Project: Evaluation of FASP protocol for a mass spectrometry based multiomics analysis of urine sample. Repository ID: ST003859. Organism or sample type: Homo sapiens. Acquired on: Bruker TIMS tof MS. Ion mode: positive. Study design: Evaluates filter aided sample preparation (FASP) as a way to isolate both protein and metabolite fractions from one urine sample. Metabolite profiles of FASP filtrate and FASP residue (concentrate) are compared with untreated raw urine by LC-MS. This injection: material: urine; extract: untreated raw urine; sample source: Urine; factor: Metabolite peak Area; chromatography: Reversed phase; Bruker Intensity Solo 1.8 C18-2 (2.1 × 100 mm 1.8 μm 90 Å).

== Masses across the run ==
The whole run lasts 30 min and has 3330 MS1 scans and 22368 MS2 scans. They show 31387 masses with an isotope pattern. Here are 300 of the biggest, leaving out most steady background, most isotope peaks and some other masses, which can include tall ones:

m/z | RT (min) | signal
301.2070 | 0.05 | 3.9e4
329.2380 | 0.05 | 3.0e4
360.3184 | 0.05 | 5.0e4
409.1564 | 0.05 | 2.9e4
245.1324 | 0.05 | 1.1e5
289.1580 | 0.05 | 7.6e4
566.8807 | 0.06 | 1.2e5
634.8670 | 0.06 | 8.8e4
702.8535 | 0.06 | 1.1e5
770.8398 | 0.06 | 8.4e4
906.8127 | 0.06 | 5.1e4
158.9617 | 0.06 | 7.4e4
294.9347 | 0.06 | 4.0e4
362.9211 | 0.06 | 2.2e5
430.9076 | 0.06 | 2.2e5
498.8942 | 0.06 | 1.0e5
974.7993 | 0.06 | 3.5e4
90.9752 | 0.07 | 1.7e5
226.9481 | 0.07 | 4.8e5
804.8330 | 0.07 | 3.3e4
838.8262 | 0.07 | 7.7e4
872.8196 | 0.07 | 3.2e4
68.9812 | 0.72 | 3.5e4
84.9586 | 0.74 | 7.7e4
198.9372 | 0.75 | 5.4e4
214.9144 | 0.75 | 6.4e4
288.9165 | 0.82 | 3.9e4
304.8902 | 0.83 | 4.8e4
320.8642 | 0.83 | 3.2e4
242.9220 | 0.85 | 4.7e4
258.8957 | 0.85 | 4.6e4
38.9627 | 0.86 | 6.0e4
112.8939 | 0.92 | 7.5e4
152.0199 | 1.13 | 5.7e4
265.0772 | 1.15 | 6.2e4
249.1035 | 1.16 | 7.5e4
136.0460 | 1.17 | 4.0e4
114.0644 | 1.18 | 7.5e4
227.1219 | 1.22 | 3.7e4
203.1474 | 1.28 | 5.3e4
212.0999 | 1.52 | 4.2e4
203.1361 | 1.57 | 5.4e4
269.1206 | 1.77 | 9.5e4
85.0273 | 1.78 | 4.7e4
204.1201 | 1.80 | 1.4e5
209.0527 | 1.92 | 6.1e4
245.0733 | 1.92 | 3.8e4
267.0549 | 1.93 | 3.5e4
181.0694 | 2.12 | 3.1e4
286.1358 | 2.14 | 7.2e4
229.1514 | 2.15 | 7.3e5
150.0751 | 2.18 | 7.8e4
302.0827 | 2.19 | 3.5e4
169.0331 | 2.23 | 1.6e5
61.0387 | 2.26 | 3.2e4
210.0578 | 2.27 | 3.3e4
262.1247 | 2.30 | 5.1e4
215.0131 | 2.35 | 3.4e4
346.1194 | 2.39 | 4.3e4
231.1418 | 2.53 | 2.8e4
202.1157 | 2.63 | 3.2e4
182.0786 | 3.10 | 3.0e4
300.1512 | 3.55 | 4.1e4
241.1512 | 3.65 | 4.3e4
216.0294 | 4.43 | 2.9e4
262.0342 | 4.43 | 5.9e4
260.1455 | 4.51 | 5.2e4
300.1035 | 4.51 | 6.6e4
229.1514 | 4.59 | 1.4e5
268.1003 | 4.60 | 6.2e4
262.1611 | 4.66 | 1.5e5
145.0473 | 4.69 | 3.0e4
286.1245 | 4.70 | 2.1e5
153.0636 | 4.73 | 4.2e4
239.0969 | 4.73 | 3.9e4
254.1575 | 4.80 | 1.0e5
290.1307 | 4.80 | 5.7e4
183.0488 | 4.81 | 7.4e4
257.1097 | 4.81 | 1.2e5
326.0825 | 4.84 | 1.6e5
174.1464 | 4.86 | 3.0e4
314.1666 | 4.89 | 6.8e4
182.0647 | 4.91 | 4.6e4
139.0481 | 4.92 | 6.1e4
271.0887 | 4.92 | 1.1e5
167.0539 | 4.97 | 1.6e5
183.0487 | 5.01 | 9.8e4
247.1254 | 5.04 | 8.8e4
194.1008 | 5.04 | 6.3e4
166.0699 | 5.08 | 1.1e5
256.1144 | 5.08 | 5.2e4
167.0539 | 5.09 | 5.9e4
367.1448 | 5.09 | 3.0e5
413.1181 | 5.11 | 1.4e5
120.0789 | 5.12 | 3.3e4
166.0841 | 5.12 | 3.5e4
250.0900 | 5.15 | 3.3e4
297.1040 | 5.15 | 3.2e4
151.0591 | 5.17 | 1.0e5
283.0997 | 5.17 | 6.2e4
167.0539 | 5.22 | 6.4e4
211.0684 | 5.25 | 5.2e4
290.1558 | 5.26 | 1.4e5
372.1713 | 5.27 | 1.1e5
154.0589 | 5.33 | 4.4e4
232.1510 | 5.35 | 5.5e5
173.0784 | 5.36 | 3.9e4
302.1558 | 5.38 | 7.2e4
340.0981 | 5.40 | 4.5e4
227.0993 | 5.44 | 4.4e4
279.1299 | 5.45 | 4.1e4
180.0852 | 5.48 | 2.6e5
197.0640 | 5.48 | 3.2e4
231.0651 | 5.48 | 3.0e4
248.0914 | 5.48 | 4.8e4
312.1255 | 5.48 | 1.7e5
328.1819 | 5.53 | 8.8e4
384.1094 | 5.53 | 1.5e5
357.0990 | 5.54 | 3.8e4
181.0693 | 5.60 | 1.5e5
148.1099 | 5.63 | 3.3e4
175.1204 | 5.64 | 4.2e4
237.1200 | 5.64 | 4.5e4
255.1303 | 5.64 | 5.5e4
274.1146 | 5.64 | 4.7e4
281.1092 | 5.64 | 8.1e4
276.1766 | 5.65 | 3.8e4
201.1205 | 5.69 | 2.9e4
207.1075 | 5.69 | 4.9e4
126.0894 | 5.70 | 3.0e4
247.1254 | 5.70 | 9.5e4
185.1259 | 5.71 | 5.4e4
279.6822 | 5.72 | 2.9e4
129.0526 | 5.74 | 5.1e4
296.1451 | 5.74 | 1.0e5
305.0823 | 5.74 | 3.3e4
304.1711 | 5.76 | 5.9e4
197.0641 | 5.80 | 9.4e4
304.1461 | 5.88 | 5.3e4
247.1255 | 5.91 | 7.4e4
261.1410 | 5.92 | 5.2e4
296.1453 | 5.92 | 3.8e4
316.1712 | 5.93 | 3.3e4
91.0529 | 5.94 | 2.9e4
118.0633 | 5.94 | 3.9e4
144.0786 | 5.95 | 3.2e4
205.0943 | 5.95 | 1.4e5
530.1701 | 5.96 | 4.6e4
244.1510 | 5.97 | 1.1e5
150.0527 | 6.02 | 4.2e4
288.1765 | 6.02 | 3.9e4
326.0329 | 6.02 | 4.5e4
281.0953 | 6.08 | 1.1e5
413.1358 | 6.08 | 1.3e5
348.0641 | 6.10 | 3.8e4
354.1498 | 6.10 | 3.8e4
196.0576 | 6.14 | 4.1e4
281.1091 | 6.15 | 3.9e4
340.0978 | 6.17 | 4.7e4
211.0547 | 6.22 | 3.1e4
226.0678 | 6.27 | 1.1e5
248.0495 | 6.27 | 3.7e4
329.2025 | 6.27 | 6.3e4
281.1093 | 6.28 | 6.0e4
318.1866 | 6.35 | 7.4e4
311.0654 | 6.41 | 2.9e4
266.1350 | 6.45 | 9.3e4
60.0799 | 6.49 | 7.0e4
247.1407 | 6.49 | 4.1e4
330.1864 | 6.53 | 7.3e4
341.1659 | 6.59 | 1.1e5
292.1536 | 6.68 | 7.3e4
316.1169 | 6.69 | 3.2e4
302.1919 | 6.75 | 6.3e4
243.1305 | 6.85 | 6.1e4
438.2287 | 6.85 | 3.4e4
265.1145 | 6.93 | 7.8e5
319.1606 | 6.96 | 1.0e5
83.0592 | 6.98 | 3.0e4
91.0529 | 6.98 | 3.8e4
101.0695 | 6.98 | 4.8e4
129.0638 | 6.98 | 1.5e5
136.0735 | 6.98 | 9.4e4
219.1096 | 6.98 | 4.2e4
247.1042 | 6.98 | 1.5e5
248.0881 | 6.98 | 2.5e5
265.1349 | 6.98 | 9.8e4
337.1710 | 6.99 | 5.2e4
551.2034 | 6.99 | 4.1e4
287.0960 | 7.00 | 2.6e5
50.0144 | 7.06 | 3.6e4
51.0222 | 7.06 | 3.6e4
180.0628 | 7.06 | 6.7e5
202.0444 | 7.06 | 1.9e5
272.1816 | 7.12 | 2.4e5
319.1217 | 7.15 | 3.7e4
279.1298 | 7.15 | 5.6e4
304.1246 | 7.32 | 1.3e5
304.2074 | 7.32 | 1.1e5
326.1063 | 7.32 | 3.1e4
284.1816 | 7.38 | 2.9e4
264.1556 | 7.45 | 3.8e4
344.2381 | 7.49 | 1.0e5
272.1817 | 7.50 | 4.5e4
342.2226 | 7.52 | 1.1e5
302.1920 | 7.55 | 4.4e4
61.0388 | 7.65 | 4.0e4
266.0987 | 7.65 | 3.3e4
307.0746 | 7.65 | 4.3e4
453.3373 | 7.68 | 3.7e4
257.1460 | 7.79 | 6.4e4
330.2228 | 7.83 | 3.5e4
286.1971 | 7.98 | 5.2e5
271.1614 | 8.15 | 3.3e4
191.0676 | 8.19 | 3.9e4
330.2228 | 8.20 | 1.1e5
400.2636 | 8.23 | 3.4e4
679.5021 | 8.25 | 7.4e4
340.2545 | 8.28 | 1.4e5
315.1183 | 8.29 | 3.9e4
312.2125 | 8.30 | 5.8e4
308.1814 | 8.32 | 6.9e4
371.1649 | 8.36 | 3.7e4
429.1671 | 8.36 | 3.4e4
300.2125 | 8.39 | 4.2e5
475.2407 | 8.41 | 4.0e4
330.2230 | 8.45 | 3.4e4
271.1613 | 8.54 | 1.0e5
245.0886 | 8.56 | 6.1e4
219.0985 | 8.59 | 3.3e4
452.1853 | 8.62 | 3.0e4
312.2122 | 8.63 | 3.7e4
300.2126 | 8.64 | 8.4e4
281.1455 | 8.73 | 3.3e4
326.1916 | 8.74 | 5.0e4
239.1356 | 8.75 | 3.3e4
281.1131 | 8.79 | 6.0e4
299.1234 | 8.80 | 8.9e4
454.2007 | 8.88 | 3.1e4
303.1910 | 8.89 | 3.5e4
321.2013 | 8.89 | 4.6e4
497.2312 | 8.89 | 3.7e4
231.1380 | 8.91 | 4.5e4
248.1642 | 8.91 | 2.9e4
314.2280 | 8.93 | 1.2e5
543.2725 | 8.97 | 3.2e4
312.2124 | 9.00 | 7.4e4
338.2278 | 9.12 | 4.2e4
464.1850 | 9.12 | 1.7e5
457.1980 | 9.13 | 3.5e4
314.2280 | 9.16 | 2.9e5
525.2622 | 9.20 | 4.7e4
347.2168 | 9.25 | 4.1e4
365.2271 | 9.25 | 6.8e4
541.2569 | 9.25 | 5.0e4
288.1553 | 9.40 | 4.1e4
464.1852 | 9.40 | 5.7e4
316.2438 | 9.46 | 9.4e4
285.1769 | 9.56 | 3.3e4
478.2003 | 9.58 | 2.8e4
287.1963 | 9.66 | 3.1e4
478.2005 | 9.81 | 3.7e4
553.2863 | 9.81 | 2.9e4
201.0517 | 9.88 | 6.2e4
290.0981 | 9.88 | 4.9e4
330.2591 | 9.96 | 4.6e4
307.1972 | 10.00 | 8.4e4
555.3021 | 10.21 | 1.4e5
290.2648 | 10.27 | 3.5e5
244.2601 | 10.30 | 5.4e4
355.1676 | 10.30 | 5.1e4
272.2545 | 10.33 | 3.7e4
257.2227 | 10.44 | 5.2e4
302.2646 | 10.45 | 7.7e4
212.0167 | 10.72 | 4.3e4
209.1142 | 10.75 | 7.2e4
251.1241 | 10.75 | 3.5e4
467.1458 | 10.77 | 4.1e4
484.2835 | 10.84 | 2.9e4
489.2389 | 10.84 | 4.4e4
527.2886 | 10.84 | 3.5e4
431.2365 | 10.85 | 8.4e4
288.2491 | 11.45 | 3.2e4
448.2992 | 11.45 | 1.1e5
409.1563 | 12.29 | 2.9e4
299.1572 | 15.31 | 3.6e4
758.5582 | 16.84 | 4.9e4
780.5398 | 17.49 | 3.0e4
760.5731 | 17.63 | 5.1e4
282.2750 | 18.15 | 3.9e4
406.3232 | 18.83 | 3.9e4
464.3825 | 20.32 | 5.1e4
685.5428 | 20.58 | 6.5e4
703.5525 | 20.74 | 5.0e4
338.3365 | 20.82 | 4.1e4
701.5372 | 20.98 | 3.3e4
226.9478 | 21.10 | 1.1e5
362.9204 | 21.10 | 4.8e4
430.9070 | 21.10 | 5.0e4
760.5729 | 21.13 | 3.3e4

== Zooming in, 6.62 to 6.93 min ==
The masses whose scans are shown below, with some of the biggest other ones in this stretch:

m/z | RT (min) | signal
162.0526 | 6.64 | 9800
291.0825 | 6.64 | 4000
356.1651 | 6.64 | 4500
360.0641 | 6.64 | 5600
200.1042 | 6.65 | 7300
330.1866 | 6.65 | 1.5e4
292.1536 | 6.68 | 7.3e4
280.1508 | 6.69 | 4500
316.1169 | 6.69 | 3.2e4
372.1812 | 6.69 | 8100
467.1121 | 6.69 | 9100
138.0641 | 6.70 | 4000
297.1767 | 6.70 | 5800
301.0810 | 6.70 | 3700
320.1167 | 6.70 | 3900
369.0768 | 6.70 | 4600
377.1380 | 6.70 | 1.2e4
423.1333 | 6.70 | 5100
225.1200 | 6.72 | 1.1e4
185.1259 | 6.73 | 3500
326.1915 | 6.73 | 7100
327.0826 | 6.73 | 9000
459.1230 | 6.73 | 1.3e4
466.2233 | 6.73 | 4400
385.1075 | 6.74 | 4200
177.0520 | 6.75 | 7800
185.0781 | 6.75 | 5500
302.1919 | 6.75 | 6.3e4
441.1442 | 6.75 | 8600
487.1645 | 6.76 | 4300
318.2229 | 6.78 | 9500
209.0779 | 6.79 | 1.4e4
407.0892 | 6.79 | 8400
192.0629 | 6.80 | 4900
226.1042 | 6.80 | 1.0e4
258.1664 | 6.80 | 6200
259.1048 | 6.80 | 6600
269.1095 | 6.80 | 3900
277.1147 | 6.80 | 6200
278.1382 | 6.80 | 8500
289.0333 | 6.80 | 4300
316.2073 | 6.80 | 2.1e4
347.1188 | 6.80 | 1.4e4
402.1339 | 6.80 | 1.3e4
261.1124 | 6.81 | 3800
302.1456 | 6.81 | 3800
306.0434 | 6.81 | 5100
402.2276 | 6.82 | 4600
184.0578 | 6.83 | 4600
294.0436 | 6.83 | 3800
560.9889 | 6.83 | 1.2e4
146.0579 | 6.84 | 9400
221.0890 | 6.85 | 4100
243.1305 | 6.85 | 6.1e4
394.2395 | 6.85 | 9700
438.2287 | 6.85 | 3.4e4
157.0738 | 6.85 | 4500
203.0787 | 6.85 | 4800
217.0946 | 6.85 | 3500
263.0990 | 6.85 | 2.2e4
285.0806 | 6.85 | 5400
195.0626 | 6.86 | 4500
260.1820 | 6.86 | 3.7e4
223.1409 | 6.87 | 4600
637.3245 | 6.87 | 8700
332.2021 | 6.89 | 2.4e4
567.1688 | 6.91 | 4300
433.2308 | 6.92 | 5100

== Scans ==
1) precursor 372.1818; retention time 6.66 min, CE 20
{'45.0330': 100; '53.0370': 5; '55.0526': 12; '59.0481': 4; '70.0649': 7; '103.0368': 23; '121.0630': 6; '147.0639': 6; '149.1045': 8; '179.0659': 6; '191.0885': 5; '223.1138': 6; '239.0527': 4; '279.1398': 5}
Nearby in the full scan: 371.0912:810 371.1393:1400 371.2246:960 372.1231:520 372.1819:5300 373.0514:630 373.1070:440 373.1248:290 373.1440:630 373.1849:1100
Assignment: Fragments with one fitting formula: 103.0368 C4H7O3+, 70.0649 C4H8N+, 55.0526 C4H7+, 45.0330 C2H5O+.

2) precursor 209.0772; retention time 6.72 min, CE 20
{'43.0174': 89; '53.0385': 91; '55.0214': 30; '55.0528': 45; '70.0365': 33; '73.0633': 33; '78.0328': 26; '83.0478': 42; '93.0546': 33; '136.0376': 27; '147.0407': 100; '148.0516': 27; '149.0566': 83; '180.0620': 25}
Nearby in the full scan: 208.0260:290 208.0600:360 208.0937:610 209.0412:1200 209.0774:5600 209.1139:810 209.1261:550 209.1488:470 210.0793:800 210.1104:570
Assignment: Neutral losses: C2H4O2 to 149.0566. Fragments with one fitting formula: 55.0528 C4H7+, 43.0174 C2H3O+.

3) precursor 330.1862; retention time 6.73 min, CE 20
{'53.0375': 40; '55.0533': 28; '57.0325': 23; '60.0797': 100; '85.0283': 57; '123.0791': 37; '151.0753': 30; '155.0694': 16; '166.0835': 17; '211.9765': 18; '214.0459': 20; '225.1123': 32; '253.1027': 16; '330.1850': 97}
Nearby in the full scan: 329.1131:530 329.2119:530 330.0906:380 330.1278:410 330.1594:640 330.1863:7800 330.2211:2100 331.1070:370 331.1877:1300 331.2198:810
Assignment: Fragments with one fitting formula: 60.0797 C3H10N+, 57.0325 C3H5O+, 55.0533 C4H7+.

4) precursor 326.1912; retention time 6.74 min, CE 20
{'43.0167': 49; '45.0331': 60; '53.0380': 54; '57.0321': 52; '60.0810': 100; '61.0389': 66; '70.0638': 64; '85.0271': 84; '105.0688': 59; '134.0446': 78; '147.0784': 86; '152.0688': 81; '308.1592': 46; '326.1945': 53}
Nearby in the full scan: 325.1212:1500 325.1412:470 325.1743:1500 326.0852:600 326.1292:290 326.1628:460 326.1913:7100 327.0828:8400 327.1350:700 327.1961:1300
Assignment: Ion formula probably C17H28NO5+. The call may need more than this one scan. Estimated probability 0.58.
Peaks: 326.1945 = C17H28NO5+ precursor; 152.0688 = C8H10NO2+; 147.0784 = C10H11O+; 134.0446 = C4H8NO4+; 105.0688 = C8H9+; 85.0271 = C4H5O2+; 70.0638 = C4H8N+; 60.0810 = C3H10N+; 57.0321 = C3H5O+; 53.0380 = C4H5+; 45.0331 = C2H5O+; 43.0167 = C2H3O+

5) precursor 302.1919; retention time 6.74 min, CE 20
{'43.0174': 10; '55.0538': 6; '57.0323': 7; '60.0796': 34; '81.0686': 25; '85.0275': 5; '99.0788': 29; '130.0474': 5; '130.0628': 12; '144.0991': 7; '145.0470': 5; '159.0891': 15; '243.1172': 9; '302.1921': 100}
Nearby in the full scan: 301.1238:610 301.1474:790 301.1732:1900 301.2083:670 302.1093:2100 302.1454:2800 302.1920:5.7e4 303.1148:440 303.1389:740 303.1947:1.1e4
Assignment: C15H28NO5+; most likely C15H27NO5 as [M+H]+. No structure assigned. Estimated probability 0.77.
Peaks: 302.1921 = C15H28NO5+ precursor; 145.0470 = C6H9O4+; 130.0628 = C9H8N+; 130.0474 = C5H8NO3+; 99.0788 = C6H11O+; 85.0275 = C4H5O2+; 81.0686 = C6H9+; 60.0796 = C3H10N+; 57.0323 = C3H5O+; 55.0538 = C4H7+; 43.0174 = C2H3O+

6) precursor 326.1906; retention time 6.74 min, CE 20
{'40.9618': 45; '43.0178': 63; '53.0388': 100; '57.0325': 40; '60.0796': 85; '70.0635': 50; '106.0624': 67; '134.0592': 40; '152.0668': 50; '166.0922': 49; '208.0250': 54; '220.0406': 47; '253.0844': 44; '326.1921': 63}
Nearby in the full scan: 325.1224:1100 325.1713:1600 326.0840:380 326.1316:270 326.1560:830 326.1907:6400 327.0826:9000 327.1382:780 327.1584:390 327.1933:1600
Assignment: Fragments with one fitting formula: 70.0635 C4H8N+, 60.0796 C3H10N+, 57.0325 C3H5O+, 53.0388 C4H5+, 43.0178 C2H3O+. Often a marker: 70.0635 (proline immonium); isomers are possible. Ranked ion formulas (unconfirmed): C17H28NO5+ 0.11.

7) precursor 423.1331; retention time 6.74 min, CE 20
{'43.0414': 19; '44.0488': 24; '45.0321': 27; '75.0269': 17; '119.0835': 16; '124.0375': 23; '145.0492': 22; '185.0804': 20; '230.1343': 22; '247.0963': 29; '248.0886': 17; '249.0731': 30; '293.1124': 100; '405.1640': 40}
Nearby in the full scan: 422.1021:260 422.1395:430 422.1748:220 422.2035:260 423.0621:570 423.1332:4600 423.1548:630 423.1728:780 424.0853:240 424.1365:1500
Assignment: Fragments with one fitting formula: 45.0321 C2H5O+, 44.0488 C2H6N+.

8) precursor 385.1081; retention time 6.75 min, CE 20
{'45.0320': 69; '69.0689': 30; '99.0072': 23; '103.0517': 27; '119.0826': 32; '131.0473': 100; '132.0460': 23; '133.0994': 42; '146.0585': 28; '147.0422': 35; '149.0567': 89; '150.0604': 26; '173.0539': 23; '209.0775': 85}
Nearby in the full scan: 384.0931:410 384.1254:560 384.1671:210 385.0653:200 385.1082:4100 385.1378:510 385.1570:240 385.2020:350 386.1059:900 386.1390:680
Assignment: Ion formula probably C17H21O10+. Another ion of the same compound would help confirm this. Estimated probability 0.69.
Peaks: 209.0775 = C11H13O4+; 147.0422 = C9H7O2+; 133.0994 = C10H13+; 131.0473 = C9H7O+; 99.0072 = C4H3O3+; 69.0689 = C5H9+; 45.0320 = C2H5O+

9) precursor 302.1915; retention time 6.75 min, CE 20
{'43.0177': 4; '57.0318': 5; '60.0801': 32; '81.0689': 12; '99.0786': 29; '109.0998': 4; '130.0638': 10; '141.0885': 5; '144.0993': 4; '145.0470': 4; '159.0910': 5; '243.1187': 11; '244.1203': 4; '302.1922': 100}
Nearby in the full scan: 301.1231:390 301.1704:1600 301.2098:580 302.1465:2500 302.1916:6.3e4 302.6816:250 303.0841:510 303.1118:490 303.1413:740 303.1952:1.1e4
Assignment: C15H28NO5+; most likely C15H27NO5 as [M+H]+. No structure assigned. Estimated probability 0.77.
Peaks: 302.1922 = C15H28NO5+ precursor; 243.1187 = C12H19O5+ (C3H9N lost); 145.0470 = C6H9O4+; 144.0993 = C7H14NO2+; 141.0885 = C8H13O2+; 130.0638 = C9H8N+; 109.0998 = C8H13+; 99.0786 = C6H11O+; 81.0689 = C6H9+; 60.0801 = C3H10N+; 57.0318 = C3H5O+; 43.0177 = C2H3O+

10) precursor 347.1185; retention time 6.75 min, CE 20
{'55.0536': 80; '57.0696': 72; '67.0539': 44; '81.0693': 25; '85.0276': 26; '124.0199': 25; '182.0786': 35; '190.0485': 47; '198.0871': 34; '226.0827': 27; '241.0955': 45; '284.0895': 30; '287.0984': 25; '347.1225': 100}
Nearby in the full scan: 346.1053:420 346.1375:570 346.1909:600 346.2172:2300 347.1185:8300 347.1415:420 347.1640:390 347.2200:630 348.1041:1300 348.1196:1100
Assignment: Neutral losses: C2H4O2 to 287.0984. Fragments with one fitting formula: 57.0696 C4H9+, 55.0536 C4H7+.

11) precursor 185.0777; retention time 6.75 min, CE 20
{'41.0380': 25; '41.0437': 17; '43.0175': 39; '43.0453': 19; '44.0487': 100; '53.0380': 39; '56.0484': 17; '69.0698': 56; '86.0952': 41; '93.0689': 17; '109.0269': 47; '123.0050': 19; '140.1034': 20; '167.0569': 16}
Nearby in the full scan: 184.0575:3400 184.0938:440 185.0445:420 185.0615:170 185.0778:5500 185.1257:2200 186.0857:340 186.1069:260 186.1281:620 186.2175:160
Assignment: Fragments with one fitting formula: 69.0698 C5H9+, 56.0484 C3H6N+, 44.0487 C2H6N+, 43.0175 C2H3O+, 41.0380 C3H5+.

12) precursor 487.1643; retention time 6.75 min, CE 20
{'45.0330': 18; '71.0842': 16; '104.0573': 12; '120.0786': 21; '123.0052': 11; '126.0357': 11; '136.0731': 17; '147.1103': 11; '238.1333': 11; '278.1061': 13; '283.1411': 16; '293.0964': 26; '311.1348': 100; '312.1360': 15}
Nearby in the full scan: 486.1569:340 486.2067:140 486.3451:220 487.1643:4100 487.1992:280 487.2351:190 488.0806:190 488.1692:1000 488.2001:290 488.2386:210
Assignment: Neutral losses: C6H8O6 to 311.1348. Fragments with one fitting formula: 147.1103 C6H15N2O2+, 71.0842 C5H11+, 45.0330 C2H5O+.

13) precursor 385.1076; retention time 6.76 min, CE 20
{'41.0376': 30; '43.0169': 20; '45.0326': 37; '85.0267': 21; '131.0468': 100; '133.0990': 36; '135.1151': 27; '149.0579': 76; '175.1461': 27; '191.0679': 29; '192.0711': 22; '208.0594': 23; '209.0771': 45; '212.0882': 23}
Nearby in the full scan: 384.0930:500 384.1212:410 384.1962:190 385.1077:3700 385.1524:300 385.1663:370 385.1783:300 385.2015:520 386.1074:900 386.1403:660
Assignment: Neutral losses: C6H8O6 to 209.0771. Fragments with one fitting formula: 45.0326 C2H5O+, 43.0169 C2H3O+, 41.0376 C3H5+.

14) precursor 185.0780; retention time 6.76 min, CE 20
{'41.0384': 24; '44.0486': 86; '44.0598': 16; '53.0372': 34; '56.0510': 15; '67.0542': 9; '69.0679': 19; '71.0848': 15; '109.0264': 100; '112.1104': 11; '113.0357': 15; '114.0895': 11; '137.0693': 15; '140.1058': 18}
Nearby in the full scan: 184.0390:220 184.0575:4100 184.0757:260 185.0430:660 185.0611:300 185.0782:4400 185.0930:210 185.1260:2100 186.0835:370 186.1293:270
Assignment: Neutral losses: C5H8O4 to 53.0372, C2H8NO4P to 44.0598. Fragments with one fitting formula: 71.0848 C5H11+, 69.0679 C5H9+, 56.0510 C3H6N+, 44.0486 C2H6N+, 41.0384 C3H5+.

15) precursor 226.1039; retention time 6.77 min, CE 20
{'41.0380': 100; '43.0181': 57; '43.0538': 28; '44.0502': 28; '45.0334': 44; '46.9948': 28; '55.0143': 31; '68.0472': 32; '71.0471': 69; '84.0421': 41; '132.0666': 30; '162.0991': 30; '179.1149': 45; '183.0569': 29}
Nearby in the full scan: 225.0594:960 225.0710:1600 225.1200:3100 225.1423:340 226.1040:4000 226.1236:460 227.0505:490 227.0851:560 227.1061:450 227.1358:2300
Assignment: C11H16NO4+; most likely C11H15NO4 as [M+H]+. No structure assigned. This scan alone may not settle the call. Estimated probability 0.77.
Peaks: 132.0666 = C5H10NO3+ (C6H6O lost); 84.0421 = C4H6NO+; 71.0471 = C4H7O+; 45.0334 = C2H5O+; 44.0502 = C2H6N+; 43.0538 = C3H7+; 43.0181 = C2H3O+; 41.0380 = C3H5+
Structure candidates for C11H15NO4 [M+H]+, most likely first: CC(C)(C)C1OC(=O)C2(C=O)CCC(=O)N12 (0.23); CC=CC=CC(=O)N1CC(O)CC1C(=O)O (0.06); other (0.71)

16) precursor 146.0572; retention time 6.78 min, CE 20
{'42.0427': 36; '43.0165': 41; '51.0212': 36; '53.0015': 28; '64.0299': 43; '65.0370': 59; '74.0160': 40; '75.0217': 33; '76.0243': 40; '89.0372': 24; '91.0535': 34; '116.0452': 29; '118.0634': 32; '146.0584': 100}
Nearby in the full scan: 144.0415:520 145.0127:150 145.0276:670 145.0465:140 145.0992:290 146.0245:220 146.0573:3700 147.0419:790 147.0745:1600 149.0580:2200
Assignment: Neutral losses: CO to 118.0634. Fragments with one fitting formula: 43.0165 C2H3O+.

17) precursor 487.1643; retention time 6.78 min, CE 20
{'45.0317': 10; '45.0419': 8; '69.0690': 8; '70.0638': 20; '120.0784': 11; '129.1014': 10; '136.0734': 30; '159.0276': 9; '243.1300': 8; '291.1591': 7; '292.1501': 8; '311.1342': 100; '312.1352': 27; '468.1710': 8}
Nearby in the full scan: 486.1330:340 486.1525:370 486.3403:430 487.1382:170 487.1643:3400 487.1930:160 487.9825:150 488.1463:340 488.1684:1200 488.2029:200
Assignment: Neutral losses: C6H8O6 to 311.1342. Fragments with one fitting formula: 70.0638 C4H8N+, 69.0690 C5H9+, 45.0317 C2H5O+. Often a marker: 70.0638 (proline immonium); isomers are possible. Ranked ion formulas (unconfirmed): C19H27N4O11+ 0.18.

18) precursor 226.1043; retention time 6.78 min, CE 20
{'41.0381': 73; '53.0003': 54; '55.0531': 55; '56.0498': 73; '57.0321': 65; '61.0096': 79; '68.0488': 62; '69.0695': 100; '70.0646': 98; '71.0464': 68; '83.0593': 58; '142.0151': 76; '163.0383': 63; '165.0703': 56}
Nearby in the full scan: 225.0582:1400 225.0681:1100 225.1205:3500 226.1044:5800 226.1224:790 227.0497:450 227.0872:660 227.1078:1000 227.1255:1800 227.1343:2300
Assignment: Ion formula probably C11H16NO4+. Another ion of the same compound would help confirm this. Estimated probability 0.83.
Peaks: 163.0383 = C9H7O3+; 69.0695 = C5H9+; 57.0321 = C3H5O+; 55.0531 = C4H7+; 53.0003 = C3HO+; 41.0381 = C3H5+

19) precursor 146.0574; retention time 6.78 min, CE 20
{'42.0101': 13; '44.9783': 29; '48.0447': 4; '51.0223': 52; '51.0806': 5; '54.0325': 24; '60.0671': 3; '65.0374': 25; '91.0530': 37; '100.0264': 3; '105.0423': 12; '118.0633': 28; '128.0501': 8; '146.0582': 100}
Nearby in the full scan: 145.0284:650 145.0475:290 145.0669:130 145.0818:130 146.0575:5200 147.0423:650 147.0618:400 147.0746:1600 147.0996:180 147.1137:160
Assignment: Ion formula probably C9H8NO+. This scan alone may not settle the call. Estimated probability 0.88.
Peaks: 146.0582 = C9H8NO+ precursor; 128.0501 = C9H6N+ (H2O lost); 118.0633 = C8H8N+ (CO lost); 91.0530 = C7H7+ (C2HNO lost); 65.0374 = C5H5+ (C4H3NO lost); 54.0325 = C3H4N+ (C6H4O lost); 51.0223 = C4H3+ (C5H5NO lost)

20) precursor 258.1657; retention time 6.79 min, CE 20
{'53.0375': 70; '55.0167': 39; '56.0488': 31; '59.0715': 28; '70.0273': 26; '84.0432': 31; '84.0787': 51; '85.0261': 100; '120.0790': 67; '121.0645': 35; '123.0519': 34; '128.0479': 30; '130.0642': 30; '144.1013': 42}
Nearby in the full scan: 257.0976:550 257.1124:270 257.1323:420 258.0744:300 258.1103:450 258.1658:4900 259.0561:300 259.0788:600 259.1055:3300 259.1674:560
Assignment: Ion formula probably C13H24NO4+. This scan alone may not settle the call. Estimated probability 0.77.
Peaks: 144.1013 = C7H14NO2+; 130.0642 = C9H8N+; 128.0479 = C9H6N+; 121.0645 = C8H9O+; 120.0790 = C8H10N+; 85.0261 = C4H5O2+; 84.0787 = C5H10N+; 84.0432 = C4H6NO+; 70.0273 = C3H4NO+; 56.0488 = C3H6N+; 55.0167 = C3H3O+; 53.0375 = C4H5+

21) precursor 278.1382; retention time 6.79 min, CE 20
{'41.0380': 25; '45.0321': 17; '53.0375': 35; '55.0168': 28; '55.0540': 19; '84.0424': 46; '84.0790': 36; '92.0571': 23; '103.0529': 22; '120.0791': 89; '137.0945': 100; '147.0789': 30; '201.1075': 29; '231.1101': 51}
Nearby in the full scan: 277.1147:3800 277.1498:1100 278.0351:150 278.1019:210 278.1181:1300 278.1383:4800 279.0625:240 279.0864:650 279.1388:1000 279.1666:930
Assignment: Fragments with one fitting formula: 84.0790 C5H10N+, 55.0540 C4H7+, 55.0168 C3H3O+, 45.0321 C2H5O+, 41.0380 C3H5+. Often a marker: 84.0790 (lysine or pipecolate immonium); isomers are possible.

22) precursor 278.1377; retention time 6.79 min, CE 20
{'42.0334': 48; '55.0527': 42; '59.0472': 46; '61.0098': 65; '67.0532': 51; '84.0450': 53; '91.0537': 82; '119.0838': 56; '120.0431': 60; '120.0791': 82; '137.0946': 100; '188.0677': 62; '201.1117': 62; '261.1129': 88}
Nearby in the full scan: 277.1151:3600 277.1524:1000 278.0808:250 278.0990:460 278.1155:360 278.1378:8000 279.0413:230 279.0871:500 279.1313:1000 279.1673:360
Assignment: Neutral losses: NH3 to 261.1129. Ranked ion formulas (unconfirmed): C15H20NO4+ 0.84; C12H24NO4S+ 0.16. Under C15H20NO4+: assigned ions: 261.1129 C15H17O4+, 201.1117 C10H17O4+, 188.0677 C11H10NO2+, 137.0946 C9H13O+, 119.0838 C9H11+, 91.0537 C7H7+, 67.0532 C5H7+, 59.0472 C3H7O+, 55.0527 C4H7+.

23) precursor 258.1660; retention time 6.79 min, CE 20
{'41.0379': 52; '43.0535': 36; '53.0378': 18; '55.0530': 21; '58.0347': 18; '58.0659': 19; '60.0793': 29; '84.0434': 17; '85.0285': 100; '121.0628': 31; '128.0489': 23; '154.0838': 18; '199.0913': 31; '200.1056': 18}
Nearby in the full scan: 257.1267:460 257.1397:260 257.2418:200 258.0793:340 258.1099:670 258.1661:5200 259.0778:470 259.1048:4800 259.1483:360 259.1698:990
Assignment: Ion formula probably C13H24NO4+. Estimated probability 0.58.
Peaks: 154.0838 = C8H12NO2+; 128.0489 = C9H6N+; 121.0628 = C8H9O+; 85.0285 = C4H5O2+; 84.0434 = C4H6NO+; 60.0793 = C3H10N+; 58.0659 = C3H8N+; 55.0530 = C4H7+; 53.0378 = C4H5+; 43.0535 = C3H7+; 41.0379 = C3H5+

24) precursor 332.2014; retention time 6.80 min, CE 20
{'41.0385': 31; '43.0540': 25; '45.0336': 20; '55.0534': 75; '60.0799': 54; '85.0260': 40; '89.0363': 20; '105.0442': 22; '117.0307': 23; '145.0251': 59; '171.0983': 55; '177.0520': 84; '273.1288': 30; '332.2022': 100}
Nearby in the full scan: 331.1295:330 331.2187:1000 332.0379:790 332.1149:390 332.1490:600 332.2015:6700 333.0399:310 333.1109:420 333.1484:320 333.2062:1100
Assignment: Likely the lipid CAR 9:1;O2 (C16H29NO6, [M+H]+). This scan alone may not settle the call. Estimated probability 0.76.
Peaks: 332.2022 = C16H30NO6+ precursor; 273.1288 = C13H21O6+ (C3H9N lost); 177.0520 = C10H9O3+; 89.0363 = C7H5+; 60.0799 = C3H10N+; 55.0534 = C4H7+; 45.0336 = C2H5O+; 43.0540 = C3H7+; 41.0385 = C3H5+

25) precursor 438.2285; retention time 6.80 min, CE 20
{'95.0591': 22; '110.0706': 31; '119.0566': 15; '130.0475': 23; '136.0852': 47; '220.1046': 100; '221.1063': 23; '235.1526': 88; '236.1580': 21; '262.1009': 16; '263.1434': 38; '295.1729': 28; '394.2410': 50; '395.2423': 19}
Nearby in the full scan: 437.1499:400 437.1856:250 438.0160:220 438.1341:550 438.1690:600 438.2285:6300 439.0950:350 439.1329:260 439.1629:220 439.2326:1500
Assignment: Neutral losses: CO2 to 394.2410, C8H13NO5 to 235.1526.

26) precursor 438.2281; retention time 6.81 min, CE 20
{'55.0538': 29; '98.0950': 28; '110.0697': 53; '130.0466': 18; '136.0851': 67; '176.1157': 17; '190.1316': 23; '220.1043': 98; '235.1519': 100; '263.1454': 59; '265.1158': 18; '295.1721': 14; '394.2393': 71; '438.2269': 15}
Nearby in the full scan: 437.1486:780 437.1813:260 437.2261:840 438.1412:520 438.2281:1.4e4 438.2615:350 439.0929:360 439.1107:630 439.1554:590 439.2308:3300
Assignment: Neutral losses: CO2 to 394.2393, C8H13NO5 to 235.1519. Fragments with one fitting formula: 98.0950 C6H12N+, 55.0538 C4H7+.

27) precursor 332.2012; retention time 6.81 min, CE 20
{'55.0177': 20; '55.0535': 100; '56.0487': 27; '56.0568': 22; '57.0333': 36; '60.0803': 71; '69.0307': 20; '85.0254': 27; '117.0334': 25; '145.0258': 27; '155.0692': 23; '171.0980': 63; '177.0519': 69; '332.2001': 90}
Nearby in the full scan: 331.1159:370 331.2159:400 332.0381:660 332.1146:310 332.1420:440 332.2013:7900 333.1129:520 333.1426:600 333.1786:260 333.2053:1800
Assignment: Fragments with one fitting formula: 60.0803 C3H10N+, 57.0333 C3H5O+, 56.0487 C3H6N+, 55.0535 C4H7+, 55.0177 C3H3O+.

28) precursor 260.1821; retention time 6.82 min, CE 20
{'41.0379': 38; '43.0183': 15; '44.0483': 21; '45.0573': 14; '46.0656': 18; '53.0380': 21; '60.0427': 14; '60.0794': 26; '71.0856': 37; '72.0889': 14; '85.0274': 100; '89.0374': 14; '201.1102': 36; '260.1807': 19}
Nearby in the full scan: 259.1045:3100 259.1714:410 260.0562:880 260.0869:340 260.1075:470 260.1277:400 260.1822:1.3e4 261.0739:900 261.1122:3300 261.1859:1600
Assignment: Ion formula probably C13H26NO4+. Estimated probability 0.68.
Peaks: 201.1102 = C10H17O4+ (C3H9N lost); 89.0374 = C7H5+; 85.0274 = C4H5O2+; 71.0856 = C5H11+; 60.0794 = C3H10N+; 60.0427 = C2H6NO+; 53.0380 = C4H5+; 46.0656 = C2H8N+; 44.0483 = C2H6N+; 43.0183 = C2H3O+; 41.0379 = C3H5+

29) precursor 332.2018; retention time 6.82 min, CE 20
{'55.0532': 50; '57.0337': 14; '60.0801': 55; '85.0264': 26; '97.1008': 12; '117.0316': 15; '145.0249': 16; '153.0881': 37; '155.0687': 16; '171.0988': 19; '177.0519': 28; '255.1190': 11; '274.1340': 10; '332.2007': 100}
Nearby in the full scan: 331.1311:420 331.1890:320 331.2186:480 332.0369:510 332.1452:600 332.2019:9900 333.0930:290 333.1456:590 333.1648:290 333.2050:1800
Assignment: Fragments with one fitting formula: 97.1008 C7H13+, 60.0801 C3H10N+, 57.0337 C3H5O+, 55.0532 C4H7+.

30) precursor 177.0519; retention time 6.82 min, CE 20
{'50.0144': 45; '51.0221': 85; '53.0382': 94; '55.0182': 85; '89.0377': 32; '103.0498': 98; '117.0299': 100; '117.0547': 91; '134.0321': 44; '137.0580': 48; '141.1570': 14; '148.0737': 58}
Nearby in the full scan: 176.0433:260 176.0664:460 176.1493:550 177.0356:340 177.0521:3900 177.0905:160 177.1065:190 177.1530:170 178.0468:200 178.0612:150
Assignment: Ion formula probably C10H9O3+. This scan alone may not settle the call.

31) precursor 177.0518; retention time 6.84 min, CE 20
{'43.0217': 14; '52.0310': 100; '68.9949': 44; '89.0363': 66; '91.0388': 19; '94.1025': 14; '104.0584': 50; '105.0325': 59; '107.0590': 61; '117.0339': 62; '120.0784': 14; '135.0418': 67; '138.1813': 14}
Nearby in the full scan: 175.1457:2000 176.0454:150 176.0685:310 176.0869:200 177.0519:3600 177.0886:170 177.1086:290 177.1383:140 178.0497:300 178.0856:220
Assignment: Ion formula probably C10H9O3+. This scan alone may not settle the call. Estimated probability 0.76.
Peaks: 135.0418 = C8H7O2+ (C2H2O lost); 117.0339 = C8H5O+ (C2H4O2 lost); 105.0325 = C7H5O+ (C3H4O2 lost); 89.0363 = C7H5+ (C3H4O3 lost); 68.9949 = C3HO2+

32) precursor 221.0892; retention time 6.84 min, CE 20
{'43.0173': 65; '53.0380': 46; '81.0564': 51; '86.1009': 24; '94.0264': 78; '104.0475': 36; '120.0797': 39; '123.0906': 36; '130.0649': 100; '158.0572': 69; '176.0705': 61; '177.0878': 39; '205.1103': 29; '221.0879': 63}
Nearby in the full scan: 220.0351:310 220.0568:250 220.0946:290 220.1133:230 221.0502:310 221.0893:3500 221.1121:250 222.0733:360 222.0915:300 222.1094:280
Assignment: Fragments with one fitting formula: 43.0173 C2H3O+.

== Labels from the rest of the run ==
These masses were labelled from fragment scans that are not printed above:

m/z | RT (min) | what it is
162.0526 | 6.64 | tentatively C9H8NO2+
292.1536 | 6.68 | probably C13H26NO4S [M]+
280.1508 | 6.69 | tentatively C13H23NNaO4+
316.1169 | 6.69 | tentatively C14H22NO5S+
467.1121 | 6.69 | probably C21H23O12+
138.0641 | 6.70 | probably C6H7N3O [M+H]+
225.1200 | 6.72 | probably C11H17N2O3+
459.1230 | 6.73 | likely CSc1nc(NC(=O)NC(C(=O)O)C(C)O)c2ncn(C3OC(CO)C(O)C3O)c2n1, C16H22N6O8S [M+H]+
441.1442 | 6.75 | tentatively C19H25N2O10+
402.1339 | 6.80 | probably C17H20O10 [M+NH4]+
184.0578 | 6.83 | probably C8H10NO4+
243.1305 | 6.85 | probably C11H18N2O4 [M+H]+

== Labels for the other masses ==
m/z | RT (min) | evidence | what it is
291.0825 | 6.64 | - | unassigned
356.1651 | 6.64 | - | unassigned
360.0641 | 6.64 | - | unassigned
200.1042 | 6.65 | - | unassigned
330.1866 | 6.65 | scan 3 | unassigned
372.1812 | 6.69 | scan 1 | unassigned
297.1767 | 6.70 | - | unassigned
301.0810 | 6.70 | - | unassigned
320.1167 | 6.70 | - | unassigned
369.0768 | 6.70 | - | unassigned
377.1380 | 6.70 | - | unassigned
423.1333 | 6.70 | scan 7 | unassigned
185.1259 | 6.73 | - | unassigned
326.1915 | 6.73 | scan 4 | tentatively C17H28NO5+
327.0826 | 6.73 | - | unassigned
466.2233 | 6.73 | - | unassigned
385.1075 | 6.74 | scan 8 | tentatively C17H21O10+
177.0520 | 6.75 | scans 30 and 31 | tentatively C10H9O3+
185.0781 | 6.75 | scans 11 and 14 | unassigned
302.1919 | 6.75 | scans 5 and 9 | probably C15H27NO5 [M+H]+
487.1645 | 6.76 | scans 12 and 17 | unassigned
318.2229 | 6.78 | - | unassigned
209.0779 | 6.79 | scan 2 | unassigned
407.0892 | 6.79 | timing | probably [M+Na]+ of the molecule that gives 402.1339 (C17H20O10)
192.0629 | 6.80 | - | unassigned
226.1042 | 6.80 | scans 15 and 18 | probably C11H15NO4 [M+H]+
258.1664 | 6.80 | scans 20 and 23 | tentatively C13H24NO4+
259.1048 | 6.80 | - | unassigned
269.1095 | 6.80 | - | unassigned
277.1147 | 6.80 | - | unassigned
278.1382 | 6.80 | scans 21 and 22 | unassigned
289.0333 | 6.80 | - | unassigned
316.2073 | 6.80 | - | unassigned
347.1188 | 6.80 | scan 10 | unassigned
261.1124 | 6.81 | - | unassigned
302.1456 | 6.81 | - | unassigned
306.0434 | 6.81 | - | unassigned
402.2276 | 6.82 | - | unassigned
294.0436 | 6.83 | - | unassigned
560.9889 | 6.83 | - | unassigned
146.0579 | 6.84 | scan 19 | tentatively C9H8NO+
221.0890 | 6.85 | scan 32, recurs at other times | unassigned (perhaps background, or a peak's tail)
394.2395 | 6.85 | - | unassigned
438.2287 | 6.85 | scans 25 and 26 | unassigned
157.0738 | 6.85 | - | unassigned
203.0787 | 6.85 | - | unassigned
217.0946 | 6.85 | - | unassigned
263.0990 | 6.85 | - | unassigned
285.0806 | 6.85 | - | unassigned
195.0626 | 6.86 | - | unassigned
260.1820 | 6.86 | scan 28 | tentatively C13H26NO4+
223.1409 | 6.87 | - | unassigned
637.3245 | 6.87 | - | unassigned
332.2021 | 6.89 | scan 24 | likely CAR 9:1;O2, C16H29NO6 [M+H]+
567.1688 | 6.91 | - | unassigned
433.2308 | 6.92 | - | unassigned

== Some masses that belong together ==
- At 6.80 min, 2 masses probably come from one molecule, C17H20O10: 402.1339 [M+NH4]+ and 407.0892 [M+Na]+.